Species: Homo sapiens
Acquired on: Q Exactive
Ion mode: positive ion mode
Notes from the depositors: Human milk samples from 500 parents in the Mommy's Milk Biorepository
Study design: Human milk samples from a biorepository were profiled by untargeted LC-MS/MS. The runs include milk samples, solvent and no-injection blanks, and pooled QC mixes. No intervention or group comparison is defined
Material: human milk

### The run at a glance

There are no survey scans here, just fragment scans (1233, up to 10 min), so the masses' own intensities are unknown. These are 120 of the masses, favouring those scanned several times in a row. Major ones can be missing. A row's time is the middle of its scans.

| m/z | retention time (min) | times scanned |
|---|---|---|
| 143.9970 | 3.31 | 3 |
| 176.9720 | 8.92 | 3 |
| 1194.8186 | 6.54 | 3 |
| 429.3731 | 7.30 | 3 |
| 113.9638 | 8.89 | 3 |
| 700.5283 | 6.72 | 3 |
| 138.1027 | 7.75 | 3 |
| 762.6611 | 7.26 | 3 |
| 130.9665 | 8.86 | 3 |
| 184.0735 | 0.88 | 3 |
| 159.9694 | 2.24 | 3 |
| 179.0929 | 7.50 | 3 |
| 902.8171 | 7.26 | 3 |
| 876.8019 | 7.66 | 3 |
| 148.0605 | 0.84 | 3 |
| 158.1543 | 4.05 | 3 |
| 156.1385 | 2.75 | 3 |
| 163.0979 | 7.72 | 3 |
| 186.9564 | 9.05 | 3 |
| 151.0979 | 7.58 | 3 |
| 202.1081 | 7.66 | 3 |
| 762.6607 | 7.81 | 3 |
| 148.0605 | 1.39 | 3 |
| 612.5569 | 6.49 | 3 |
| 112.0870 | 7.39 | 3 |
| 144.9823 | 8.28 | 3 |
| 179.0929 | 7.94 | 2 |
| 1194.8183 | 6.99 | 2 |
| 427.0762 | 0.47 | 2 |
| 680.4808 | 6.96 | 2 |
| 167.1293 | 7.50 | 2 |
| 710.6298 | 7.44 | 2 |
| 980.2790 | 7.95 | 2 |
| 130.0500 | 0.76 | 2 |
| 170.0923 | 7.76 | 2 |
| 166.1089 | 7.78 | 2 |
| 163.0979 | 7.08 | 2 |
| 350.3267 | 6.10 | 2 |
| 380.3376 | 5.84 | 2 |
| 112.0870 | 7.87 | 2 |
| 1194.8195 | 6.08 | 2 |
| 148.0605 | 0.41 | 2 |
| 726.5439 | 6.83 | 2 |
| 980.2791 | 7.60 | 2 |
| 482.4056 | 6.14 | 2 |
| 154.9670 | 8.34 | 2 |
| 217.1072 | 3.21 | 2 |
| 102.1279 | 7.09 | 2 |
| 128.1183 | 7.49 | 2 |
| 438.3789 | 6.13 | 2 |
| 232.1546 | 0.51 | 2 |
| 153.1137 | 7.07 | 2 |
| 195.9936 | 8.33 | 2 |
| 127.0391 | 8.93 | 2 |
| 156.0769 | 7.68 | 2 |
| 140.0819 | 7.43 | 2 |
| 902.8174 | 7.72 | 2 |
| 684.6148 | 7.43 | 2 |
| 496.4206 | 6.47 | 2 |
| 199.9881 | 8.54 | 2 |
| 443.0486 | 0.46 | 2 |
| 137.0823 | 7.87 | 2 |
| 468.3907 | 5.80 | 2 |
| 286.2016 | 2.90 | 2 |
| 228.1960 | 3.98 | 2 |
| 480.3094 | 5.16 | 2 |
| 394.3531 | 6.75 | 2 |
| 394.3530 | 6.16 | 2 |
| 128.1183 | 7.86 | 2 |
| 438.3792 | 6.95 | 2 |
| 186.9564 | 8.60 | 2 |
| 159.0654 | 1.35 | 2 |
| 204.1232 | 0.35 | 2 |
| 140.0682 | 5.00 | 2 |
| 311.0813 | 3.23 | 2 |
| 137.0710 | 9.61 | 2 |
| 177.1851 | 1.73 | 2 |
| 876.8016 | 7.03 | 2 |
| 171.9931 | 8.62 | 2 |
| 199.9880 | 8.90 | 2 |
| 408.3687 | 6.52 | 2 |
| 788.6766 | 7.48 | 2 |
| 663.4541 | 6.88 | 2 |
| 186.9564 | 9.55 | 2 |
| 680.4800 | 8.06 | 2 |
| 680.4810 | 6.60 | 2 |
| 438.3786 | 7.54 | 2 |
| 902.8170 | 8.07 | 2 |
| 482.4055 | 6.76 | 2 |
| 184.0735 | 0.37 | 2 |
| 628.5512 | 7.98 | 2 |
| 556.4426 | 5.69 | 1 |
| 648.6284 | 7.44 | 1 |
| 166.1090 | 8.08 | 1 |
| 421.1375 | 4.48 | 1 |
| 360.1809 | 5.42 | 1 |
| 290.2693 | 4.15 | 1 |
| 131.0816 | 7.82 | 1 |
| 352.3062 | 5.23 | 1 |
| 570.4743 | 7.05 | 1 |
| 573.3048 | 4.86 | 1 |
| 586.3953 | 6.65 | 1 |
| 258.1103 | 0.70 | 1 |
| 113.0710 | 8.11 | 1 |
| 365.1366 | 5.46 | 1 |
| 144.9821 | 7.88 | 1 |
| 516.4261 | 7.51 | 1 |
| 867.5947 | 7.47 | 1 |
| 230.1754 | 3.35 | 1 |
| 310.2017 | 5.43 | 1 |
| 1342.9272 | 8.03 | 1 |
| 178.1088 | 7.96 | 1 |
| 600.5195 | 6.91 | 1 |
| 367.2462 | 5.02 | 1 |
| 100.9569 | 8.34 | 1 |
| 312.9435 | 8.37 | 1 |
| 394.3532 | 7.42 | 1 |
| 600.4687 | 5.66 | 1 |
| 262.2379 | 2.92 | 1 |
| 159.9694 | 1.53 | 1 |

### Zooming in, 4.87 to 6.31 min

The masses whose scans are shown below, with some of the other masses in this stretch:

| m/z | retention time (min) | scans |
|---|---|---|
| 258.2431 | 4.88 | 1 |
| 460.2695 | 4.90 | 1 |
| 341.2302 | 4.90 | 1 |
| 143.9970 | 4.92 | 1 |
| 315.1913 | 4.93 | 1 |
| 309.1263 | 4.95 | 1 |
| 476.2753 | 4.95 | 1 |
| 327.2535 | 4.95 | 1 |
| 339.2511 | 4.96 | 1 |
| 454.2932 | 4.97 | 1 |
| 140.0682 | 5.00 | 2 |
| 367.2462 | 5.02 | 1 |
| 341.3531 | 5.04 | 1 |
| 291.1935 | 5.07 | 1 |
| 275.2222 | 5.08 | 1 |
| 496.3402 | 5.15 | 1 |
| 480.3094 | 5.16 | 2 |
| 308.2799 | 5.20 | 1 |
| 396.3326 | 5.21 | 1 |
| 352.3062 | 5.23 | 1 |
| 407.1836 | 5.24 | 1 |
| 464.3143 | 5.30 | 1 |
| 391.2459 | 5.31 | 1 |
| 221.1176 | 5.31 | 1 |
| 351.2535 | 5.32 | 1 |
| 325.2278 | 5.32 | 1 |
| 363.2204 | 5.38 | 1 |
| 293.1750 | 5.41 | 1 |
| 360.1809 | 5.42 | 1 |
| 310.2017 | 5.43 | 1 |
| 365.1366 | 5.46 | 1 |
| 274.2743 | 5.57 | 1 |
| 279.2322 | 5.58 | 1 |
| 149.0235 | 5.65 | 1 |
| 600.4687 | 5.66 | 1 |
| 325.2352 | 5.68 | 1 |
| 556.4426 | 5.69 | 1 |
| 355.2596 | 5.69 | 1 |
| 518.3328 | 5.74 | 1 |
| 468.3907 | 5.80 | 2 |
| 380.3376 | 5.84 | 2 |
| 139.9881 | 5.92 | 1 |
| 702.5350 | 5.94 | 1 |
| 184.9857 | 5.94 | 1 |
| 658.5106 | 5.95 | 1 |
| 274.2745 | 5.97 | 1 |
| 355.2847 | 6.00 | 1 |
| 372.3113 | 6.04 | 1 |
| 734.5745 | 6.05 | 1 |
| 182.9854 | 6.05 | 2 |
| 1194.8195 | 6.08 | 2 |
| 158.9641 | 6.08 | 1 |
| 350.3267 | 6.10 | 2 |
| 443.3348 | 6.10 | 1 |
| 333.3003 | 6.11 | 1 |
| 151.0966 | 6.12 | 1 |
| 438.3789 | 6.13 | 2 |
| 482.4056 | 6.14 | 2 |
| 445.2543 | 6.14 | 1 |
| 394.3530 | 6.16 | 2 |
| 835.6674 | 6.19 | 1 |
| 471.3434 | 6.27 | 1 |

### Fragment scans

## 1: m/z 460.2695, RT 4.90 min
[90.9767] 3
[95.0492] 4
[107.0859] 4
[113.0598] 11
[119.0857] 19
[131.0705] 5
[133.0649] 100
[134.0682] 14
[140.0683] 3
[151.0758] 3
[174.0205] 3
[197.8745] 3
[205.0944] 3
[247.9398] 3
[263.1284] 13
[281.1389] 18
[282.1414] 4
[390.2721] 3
Tentative composition C26H38NO6+. Confidence 0.84.
Peaks:
  281.1389 = C15H21O5+
  263.1284 = C15H19O4+
  133.0649 = C9H9O+
  131.0705 = C6H11O3+
  119.0857 = C9H11+
  113.0598 = C6H9O2+

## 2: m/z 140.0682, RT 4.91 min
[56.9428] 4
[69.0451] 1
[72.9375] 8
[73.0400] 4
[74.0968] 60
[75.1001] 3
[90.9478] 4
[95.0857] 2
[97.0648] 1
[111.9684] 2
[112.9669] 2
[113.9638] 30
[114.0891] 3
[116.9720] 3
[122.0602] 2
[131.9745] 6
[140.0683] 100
Small ions: 73.0400 C2H5N2O+.

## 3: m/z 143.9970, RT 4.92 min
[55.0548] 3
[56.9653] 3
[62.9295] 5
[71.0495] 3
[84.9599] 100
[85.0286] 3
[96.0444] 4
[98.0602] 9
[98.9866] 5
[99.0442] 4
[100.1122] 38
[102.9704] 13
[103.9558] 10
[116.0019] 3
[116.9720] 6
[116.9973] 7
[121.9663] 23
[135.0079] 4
Reads as inorganic or metal-containing ion. Confidence 0.80.

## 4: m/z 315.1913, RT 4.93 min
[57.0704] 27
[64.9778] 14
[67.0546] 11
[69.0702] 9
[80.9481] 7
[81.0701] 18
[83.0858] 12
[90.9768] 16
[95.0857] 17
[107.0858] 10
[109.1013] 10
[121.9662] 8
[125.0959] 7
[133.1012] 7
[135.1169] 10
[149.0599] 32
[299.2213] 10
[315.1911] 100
Small ions: 135.1169 C10H15+, 133.1012 C10H13+, 125.0959 C8H13O+, 109.1013 C8H13+, 107.0858 C8H11+, 95.0857 C7H11+, 83.0858 C6H11+, 81.0701 C6H9+, 69.0702 C5H9+, 67.0546 C5H7+, 57.0704 C4H9+. Formula candidates: C15H27N2O5+ 0.18.

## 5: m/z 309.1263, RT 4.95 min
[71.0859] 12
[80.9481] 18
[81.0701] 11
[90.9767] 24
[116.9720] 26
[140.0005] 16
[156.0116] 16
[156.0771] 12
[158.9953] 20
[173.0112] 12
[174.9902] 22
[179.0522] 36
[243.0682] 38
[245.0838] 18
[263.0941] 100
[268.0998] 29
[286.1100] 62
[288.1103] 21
Small ions: 81.0701 C6H9+, 71.0859 C5H11+.

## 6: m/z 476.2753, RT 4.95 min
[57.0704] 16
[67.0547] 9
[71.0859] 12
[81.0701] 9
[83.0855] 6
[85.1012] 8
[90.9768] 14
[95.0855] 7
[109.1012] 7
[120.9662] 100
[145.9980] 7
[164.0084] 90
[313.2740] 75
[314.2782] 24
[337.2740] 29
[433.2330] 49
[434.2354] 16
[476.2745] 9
The ion is C21H44NNaO7P+. Confidence 1.00. Likely class: Glycerophospholipids.
Peaks:
  476.2745 = C21H44NNaO7P+ precursor
  433.2330 = C19H39NaO7P+ loss of C2H5N
  313.2740 = C19H37O3+
  164.0084 = C2H8NNaO4P+
  145.9980 = C2H6NNaO3P+
  109.1012 = C8H13+
  95.0855 = C7H11+
  85.1012 = C6H13+
  83.0855 = C6H11+
  81.0701 = C6H9+
  71.0859 = C5H11+
  67.0547 = C5H7+
  57.0704 = C4H9+

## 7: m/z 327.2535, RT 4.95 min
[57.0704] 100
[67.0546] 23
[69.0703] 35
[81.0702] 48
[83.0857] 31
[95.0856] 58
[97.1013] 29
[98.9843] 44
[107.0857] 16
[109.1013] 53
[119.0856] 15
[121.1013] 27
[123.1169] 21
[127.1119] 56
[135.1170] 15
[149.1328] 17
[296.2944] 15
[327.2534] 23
A weak lead: MG 16:2, C19H34O4, [M+H]+. Confidence 0.56.
Peaks:
  327.2534 = C19H35O4+ precursor
  149.1328 = C11H17+
  135.1170 = C10H15+
  127.1119 = C8H15O+
  123.1169 = C9H15+
  121.1013 = C9H13+
  119.0856 = C9H11+
  109.1013 = C8H13+
  107.0857 = C8H11+
  97.1013 = C7H13+
  95.0856 = C7H11+
  83.0857 = C6H11+
  81.0702 = C6H9+
  69.0703 = C5H9+
  67.0546 = C5H7+
  57.0704 = C4H9+

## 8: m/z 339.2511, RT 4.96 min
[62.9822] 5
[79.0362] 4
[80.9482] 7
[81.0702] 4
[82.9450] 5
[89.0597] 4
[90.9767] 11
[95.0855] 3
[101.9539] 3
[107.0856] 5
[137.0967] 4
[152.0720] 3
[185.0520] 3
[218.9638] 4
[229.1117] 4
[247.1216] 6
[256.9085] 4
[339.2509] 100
Tentative composition C18H36NaO4+. Another ion of the same compound would help confirm this.

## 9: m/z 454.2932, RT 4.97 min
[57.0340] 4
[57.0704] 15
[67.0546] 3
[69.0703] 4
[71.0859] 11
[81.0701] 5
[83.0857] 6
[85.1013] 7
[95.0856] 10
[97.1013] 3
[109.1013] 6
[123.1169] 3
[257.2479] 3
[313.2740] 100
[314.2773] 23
lysophosphatidylethanolamine; LPE 16:0; C21H44NO7P; [M+H]+.
Peaks:
  313.2740 = C19H37O3+
  109.1013 = C8H13+
  95.0856 = C7H11+
  85.1013 = C6H13+
  83.0857 = C6H11+
  81.0701 = C6H9+
  71.0859 = C5H11+
  57.0704 = C4H9+

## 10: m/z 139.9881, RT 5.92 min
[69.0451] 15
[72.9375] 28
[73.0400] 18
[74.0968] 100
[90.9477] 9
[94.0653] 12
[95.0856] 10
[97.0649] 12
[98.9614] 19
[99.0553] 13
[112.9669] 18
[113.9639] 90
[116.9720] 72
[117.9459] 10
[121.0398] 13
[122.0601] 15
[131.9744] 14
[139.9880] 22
Reads as inorganic or metal-containing ion. This scan alone may not settle the call. Confidence 0.78.

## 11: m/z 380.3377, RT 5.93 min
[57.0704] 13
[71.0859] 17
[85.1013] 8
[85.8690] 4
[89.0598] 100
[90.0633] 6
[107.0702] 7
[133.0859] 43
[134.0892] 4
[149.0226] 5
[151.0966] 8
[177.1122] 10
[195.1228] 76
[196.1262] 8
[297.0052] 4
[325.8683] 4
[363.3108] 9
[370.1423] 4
Tentatively 3,6,9,12-Tetraoxatetracosan-1-ol, CCCCCCCCCCCCOCCOCCOCCOCCO or a related isomer (C20H42O5, [M+NH4]+). Confidence 0.68. Likely class: Organooxygen compounds.
Peaks:
  363.3108 = C20H43O5+ loss of NH3
  195.1228 = C8H19O5+
  151.0966 = C6H15O4+
  107.0702 = C4H11O3+
  85.1013 = C6H13+
  71.0859 = C5H11+
  57.0704 = C4H9+

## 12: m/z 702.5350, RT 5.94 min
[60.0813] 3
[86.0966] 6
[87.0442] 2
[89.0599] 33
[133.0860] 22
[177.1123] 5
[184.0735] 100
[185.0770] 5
Small ions: 133.0860 C6H13O3+, 89.0599 C4H9O2+, 86.0966 C5H12N+.

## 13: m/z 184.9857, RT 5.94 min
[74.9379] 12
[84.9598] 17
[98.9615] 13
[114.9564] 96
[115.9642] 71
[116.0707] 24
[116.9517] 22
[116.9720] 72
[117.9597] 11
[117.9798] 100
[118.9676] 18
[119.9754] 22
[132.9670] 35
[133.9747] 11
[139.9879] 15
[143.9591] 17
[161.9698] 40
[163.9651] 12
Reads as inorganic or metal-containing ion. Confidence 0.80.

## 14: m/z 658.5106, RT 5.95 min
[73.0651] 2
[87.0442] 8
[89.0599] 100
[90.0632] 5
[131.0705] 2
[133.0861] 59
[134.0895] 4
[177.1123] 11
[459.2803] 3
C33H72NO11+; most likely C33H68O11 as [M+NH4]+. No structure assigned. Confidence 0.78. Likely class: Organooxygen compounds.
Peaks:
  177.1123 = C8H17O4+
  133.0861 = C6H13O3+
  89.0599 = C4H9O2+
  87.0442 = C4H7O2+
Ranked candidates for C33H68O11 [M+NH4]+:
  C13-Alcohol-10-ethoxylate, CCCCCCCCCCCCCOCCOCCOCCOCCOCCOCCOCCOCCOCCOCCO (0.23)
  CCCCCCCCCCCC(C)OCCOCCOCCOCCOCCOCCOCCOCCOCCOCCO (0.20)
  CC(C)CCCCCCCCCCOCCOCCOCCOCCOCCOCCOCCOCCOCCOCCO (0.05)
  something else (0.52)

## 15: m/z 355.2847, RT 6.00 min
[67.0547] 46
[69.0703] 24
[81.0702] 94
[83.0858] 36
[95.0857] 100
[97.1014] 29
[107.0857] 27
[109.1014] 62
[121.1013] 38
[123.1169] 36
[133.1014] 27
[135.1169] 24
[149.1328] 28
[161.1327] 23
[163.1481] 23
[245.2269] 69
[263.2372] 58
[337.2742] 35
C21H39O4+; most likely C21H38O4 as [M+H]+. No structure assigned. Confidence 0.97.
Peaks:
  337.2742 = C21H37O3+ loss of H2O
  263.2372 = C18H31O+ loss of C3H8O3
  245.2269 = C18H29+
  163.1481 = C12H19+
  161.1327 = C12H17+
  149.1328 = C11H17+
  135.1169 = C10H15+
  133.1014 = C10H13+
  123.1169 = C9H15+
  121.1013 = C9H13+
  109.1014 = C8H13+
  107.0857 = C8H11+
  97.1014 = C7H13+
  95.0857 = C7H11+
  83.0858 = C6H11+
  81.0702 = C6H9+
  69.0703 = C5H9+
  67.0547 = C5H7+

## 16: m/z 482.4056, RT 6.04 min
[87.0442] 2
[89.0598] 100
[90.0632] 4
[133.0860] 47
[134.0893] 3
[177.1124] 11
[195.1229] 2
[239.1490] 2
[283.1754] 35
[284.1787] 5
C25H56NO7+; most likely C25H52O7 as [M+NH4]+. No structure assigned. Confidence 0.83.
Peaks:
  283.1754 = C12H27O7+
Ranked candidates for C25H52O7 [M+NH4]+:
  CCCCCCCCCCCCCOCCOCCOCCOCCOCCOCCO (0.13)
  CCCCCCCCCCCC(C)OCCOCCOCCOCCOCCOCCO (in silico) (0.07)
  something else (0.80)

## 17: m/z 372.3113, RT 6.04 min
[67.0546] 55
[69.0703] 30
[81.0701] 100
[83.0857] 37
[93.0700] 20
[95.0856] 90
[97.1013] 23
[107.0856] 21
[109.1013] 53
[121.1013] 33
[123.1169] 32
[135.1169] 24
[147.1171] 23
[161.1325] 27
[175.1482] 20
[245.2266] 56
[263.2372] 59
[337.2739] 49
Comes out with scan 15, and together they fit one molecule, C21H38O4, as [M+H]+ there and [M+NH4]+ here. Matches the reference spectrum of MG 18:2: C21H38O4, ion [M+NH4]+. Belongs to monoacylglycerol.
Peaks:
  337.2739 = C21H37O3+ loss of H2O + NH3
  263.2372 = C18H31O+
  245.2266 = C18H29+
  175.1482 = C13H19+
  161.1325 = C12H17+
  147.1171 = C11H15+
  135.1169 = C10H15+
  123.1169 = C9H15+
  121.1013 = C9H13+
  109.1013 = C8H13+
  107.0856 = C8H11+
  97.1013 = C7H13+
  95.0856 = C7H11+
  93.0700 = C7H9+
  83.0857 = C6H11+
  81.0701 = C6H9+

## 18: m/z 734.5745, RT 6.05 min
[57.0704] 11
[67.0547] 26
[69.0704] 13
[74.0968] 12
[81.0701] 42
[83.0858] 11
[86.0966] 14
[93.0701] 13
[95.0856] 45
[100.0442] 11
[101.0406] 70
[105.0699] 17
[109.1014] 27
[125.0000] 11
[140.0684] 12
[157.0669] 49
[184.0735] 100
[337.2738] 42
Small ions: 109.1014 C8H13+, 105.0699 C8H9+, 95.0856 C7H11+, 93.0701 C7H9+, 86.0966 C5H12N+, 83.0858 C6H11+, 81.0701 C6H9+, 74.0968 C4H12N+, 69.0704 C5H9+, 67.0547 C5H7+, 57.0704 C4H9+.

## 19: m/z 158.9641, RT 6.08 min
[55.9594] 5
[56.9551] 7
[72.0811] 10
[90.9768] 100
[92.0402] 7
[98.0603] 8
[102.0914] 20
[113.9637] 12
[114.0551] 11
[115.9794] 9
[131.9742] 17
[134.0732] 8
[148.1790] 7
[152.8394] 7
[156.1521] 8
Reads as salt cluster ion. Confidence 0.80.

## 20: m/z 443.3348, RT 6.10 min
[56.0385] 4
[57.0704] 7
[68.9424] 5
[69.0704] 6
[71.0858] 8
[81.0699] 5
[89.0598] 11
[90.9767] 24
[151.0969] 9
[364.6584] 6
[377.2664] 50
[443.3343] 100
C23H48NaO6+; most likely C23H48O6 as [M+Na]+. No structure assigned. Confidence 0.88. Likely class: Organooxygen compounds. Another ion of the same compound would help confirm this.
Peaks:
  443.3343 = C23H48NaO6+ precursor
  151.0969 = C6H15O4+
  81.0699 = C6H9+
  71.0858 = C5H11+
  69.0704 = C5H9+
  57.0704 = C4H9+

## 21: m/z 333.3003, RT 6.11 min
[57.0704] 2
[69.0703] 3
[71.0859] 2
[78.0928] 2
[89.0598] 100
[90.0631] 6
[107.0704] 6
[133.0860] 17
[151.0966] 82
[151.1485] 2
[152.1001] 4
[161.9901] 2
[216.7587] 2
Tentatively 2-[2-(2-tridecoxyethoxy)ethoxy]ethanol, CCCCCCCCCCCCCOCCOCCOCCO or a related isomer (C19H40O4, [M+H]+). Confidence 0.70. Likely class: Organooxygen compounds.
Peaks:
  151.0966 = C6H15O4+
  107.0704 = C4H11O3+

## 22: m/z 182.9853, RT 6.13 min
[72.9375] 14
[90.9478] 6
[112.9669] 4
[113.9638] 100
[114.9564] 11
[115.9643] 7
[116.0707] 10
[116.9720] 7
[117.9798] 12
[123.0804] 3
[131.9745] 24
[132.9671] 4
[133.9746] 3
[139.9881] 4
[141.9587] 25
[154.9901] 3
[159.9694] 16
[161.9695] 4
Reads as inorganic or metal-containing ion. Confidence 0.80.

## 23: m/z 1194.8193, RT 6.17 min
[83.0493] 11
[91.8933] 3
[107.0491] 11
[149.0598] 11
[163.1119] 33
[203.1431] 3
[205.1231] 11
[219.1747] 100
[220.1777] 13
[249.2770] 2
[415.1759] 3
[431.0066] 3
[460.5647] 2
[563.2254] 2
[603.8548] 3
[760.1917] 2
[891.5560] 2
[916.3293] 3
Likely Antioxidant 1010, CC(C)(C)c1cc(CCC(=O)OCC(COC(=O)CCc2cc(C(C)(C)C)c(O)c(C(C)(C)C)c2)(COC(=O)CCc2cc(C(C)(C)C)c(O)c(C(C)(C)C)c2)COC(=O)CCc2cc(C(C)(C)C)c(O)c(C(C)(C)C)c2)cc(C(C)(C)C)c1O (C73H108O12, [M+NH4]+). Confidence 0.70.
Peaks:
  219.1747 = C15H23O+
  205.1231 = C13H17O2+
  163.1119 = C11H15O+
  149.0598 = C9H9O2+
  107.0491 = C7H7O+ hydroxybenzyl
  83.0493 = C5H7O+
Ranked candidates for C73H108O12 [M+NH4]+:
  Antioxidant 1010, CC(C)(C)c1cc(CCC(=O)OCC(COC(=O)CCc2cc(C(C)(C)C)c(O)c(C(C)(C)C)c2)(COC(=O)CCc2cc(C(C)(C)C)c(O)c(C(C)(C)C)c2)COC(=O)CCc2cc(C(C)(C)C)c(O)c(C(C)(C)C)c2)cc(C(C)(C)C)c1O (0.70)
  something else (0.30)

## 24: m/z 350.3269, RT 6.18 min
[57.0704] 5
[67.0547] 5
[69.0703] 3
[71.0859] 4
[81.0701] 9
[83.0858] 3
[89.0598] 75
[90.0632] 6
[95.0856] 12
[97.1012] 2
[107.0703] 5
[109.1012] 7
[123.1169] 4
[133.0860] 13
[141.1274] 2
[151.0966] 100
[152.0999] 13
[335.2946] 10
Appears at about the same time as scan 21, and the two masses fit one molecule, C19H40O4, as [M+H]+ there and [M+NH4]+ here. Tentatively 2-[2-(2-tridecoxyethoxy)ethoxy]ethanol, CCCCCCCCCCCCCOCCOCCOCCO or a related isomer (C19H40O4, [M+NH4]+). Confidence 0.55. Likely class: Organooxygen compounds.
Peaks:
  151.0966 = C6H15O4+
  123.1169 = C9H15+
  109.1012 = C8H13+
  107.0703 = C4H11O3+
  95.0856 = C7H11+
  81.0701 = C6H9+
  71.0859 = C5H11+
  67.0547 = C5H7+
  57.0704 = C4H9+

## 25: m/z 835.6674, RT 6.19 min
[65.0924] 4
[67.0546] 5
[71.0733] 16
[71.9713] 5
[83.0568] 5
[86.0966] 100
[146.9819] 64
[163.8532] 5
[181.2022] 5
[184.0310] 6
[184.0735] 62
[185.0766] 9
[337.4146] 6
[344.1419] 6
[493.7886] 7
Tentative composition C47H93N2NaO6P+. Confidence 0.65.
Peaks:
  146.9819 = C2H5NaO4P+
  86.0966 = C5H12N+
  67.0546 = C5H7+

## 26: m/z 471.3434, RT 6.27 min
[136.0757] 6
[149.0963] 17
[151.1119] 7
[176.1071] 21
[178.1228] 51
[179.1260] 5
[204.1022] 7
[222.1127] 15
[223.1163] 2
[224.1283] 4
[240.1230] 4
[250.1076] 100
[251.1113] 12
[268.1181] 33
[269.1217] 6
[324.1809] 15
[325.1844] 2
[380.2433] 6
Small ions: 151.1119 C10H15O+, 149.0963 C10H13O+, 136.0757 C8H10NO+. Formula candidates: C25H47N2O6+ 0.28.

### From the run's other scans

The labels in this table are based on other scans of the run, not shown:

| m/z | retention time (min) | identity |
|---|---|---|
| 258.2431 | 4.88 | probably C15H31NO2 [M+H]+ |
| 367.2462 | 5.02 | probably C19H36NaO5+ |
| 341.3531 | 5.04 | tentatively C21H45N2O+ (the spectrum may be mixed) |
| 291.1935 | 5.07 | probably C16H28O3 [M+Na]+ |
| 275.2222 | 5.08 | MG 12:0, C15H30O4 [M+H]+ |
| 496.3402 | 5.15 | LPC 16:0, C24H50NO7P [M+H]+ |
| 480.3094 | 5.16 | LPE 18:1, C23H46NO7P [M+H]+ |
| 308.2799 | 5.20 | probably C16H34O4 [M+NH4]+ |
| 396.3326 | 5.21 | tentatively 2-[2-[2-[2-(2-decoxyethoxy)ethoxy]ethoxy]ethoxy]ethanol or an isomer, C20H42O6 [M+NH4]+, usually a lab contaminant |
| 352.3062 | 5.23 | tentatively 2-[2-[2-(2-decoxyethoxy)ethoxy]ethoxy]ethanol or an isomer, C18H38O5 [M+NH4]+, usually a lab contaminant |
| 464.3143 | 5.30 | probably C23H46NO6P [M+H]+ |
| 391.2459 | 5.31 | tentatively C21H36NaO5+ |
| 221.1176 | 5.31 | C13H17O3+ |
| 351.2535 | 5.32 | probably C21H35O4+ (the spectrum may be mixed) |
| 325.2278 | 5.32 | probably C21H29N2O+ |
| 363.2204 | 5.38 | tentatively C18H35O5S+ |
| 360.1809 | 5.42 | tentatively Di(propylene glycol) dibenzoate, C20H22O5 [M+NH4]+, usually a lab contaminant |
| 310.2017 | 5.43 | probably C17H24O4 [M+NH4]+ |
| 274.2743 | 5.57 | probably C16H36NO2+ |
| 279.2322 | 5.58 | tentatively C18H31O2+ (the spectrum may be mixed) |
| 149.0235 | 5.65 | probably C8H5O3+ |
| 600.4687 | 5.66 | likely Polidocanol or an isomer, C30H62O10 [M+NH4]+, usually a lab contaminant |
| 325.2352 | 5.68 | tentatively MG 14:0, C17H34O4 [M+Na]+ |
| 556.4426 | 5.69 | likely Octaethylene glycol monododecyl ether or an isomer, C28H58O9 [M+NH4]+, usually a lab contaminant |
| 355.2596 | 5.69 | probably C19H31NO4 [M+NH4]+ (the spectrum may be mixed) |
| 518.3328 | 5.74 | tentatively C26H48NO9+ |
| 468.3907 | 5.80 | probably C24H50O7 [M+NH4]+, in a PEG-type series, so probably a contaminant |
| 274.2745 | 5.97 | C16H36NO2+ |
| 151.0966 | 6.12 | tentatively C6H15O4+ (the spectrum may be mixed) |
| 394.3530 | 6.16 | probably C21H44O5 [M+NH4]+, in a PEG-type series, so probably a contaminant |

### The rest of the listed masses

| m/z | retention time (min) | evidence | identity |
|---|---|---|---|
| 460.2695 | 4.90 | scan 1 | tentatively C26H38NO6+ |
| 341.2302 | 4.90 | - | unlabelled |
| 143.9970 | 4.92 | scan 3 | probably an inorganic or metal-containing ion |
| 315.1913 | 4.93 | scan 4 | unlabelled |
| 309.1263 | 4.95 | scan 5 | unlabelled |
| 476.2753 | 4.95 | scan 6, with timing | probably [M+Na]+ of the molecule that gives 454.2932 (LPE 16:0) |
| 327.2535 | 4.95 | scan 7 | tentatively MG 16:2, C19H34O4 [M+H]+ |
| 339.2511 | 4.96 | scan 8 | tentatively C18H36NaO4+ |
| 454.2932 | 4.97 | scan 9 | LPE 16:0, C21H44NO7P [M+H]+ |
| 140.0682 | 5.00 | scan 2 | unlabelled |
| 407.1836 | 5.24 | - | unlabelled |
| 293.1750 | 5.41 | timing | probably [M+H]+ of the molecule that gives 310.2017 (C17H24O4) |
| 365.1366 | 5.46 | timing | probably [M+Na]+ of the molecule that gives 360.1809 (tentatively Di(propylene glycol) dibenzoate), usually a lab contaminant |
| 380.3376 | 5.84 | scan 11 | tentatively 3,6,9,12-Tetraoxatetracosan-1-ol or an isomer, C20H42O5 [M+NH4]+, usually a lab contaminant |
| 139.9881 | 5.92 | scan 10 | probably an inorganic or metal-containing ion |
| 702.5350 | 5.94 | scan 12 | unlabelled |
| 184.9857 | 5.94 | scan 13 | probably an inorganic or metal-containing ion |
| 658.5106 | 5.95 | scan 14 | probably C33H68O11 [M+NH4]+ |
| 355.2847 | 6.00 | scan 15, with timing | probably [M+H]+ of the molecule that gives 372.3113 (putatively MG 18:2) |
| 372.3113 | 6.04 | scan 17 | putatively MG 18:2, C21H38O4 [M+NH4]+ |
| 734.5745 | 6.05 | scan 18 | unlabelled |
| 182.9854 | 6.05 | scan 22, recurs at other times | probably an inorganic or metal-containing ion (perhaps background, or a peak's tail) |
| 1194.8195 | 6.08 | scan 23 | likely Antioxidant 1010, C73H108O12 [M+NH4]+, usually a lab contaminant |
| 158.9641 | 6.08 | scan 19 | probably a salt cluster ion |
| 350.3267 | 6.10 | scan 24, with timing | probably [M+NH4]+ of the molecule that gives 333.3003 (tentatively 2-[2-(2-tridecoxyethoxy)ethoxy]ethanol or an isomer), usually a lab contaminant |
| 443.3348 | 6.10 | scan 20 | probably C23H48O6 [M+Na]+ |
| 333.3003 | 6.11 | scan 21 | tentatively 2-[2-(2-tridecoxyethoxy)ethoxy]ethanol or an isomer, C19H40O4 [M+H]+, usually a lab contaminant |
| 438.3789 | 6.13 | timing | probably [M+NH4]+ of the molecule that gives 443.3348 (C23H48O6) |
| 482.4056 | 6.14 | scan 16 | probably C25H52O7 [M+NH4]+, in a PEG-type series, so probably a contaminant |
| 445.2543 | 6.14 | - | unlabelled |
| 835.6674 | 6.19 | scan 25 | tentatively C47H93N2NaO6P+ |
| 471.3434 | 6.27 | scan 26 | unlabelled |

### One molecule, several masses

- At 4.97 min, 2 masses probably come from one molecule, LPE 16:0 (C21H44NO7P): 454.2932 [M+H]+ and 476.2753 [M+Na]+.
- At 5.42 min, 2 masses probably come from one molecule, tentatively Di(propylene glycol) dibenzoate (C20H22O5), usually a lab contaminant: 360.1809 [M+NH4]+ and 365.1366 [M+Na]+.
- At 5.43 min, 2 masses probably come from one molecule, C17H24O4: 310.2017 [M+NH4]+ and 293.1750 [M+H]+.
- At 6.04 min, 2 masses probably come from one molecule, putatively MG 18:2 (C21H38O4): 372.3113 [M+NH4]+ and 355.2847 [M+H]+.
- At 6.10 min, 2 masses probably come from one molecule, C23H48O6: 443.3348 [M+Na]+ and 438.3789 [M+NH4]+.
- At 6.11 min, 2 masses probably come from one molecule, tentatively 2-[2-(2-tridecoxyethoxy)ethoxy]ethanol or an isomer (C19H40O4), usually a lab contaminant: 333.3003 [M+H]+ and 350.3267 [M+NH4]+.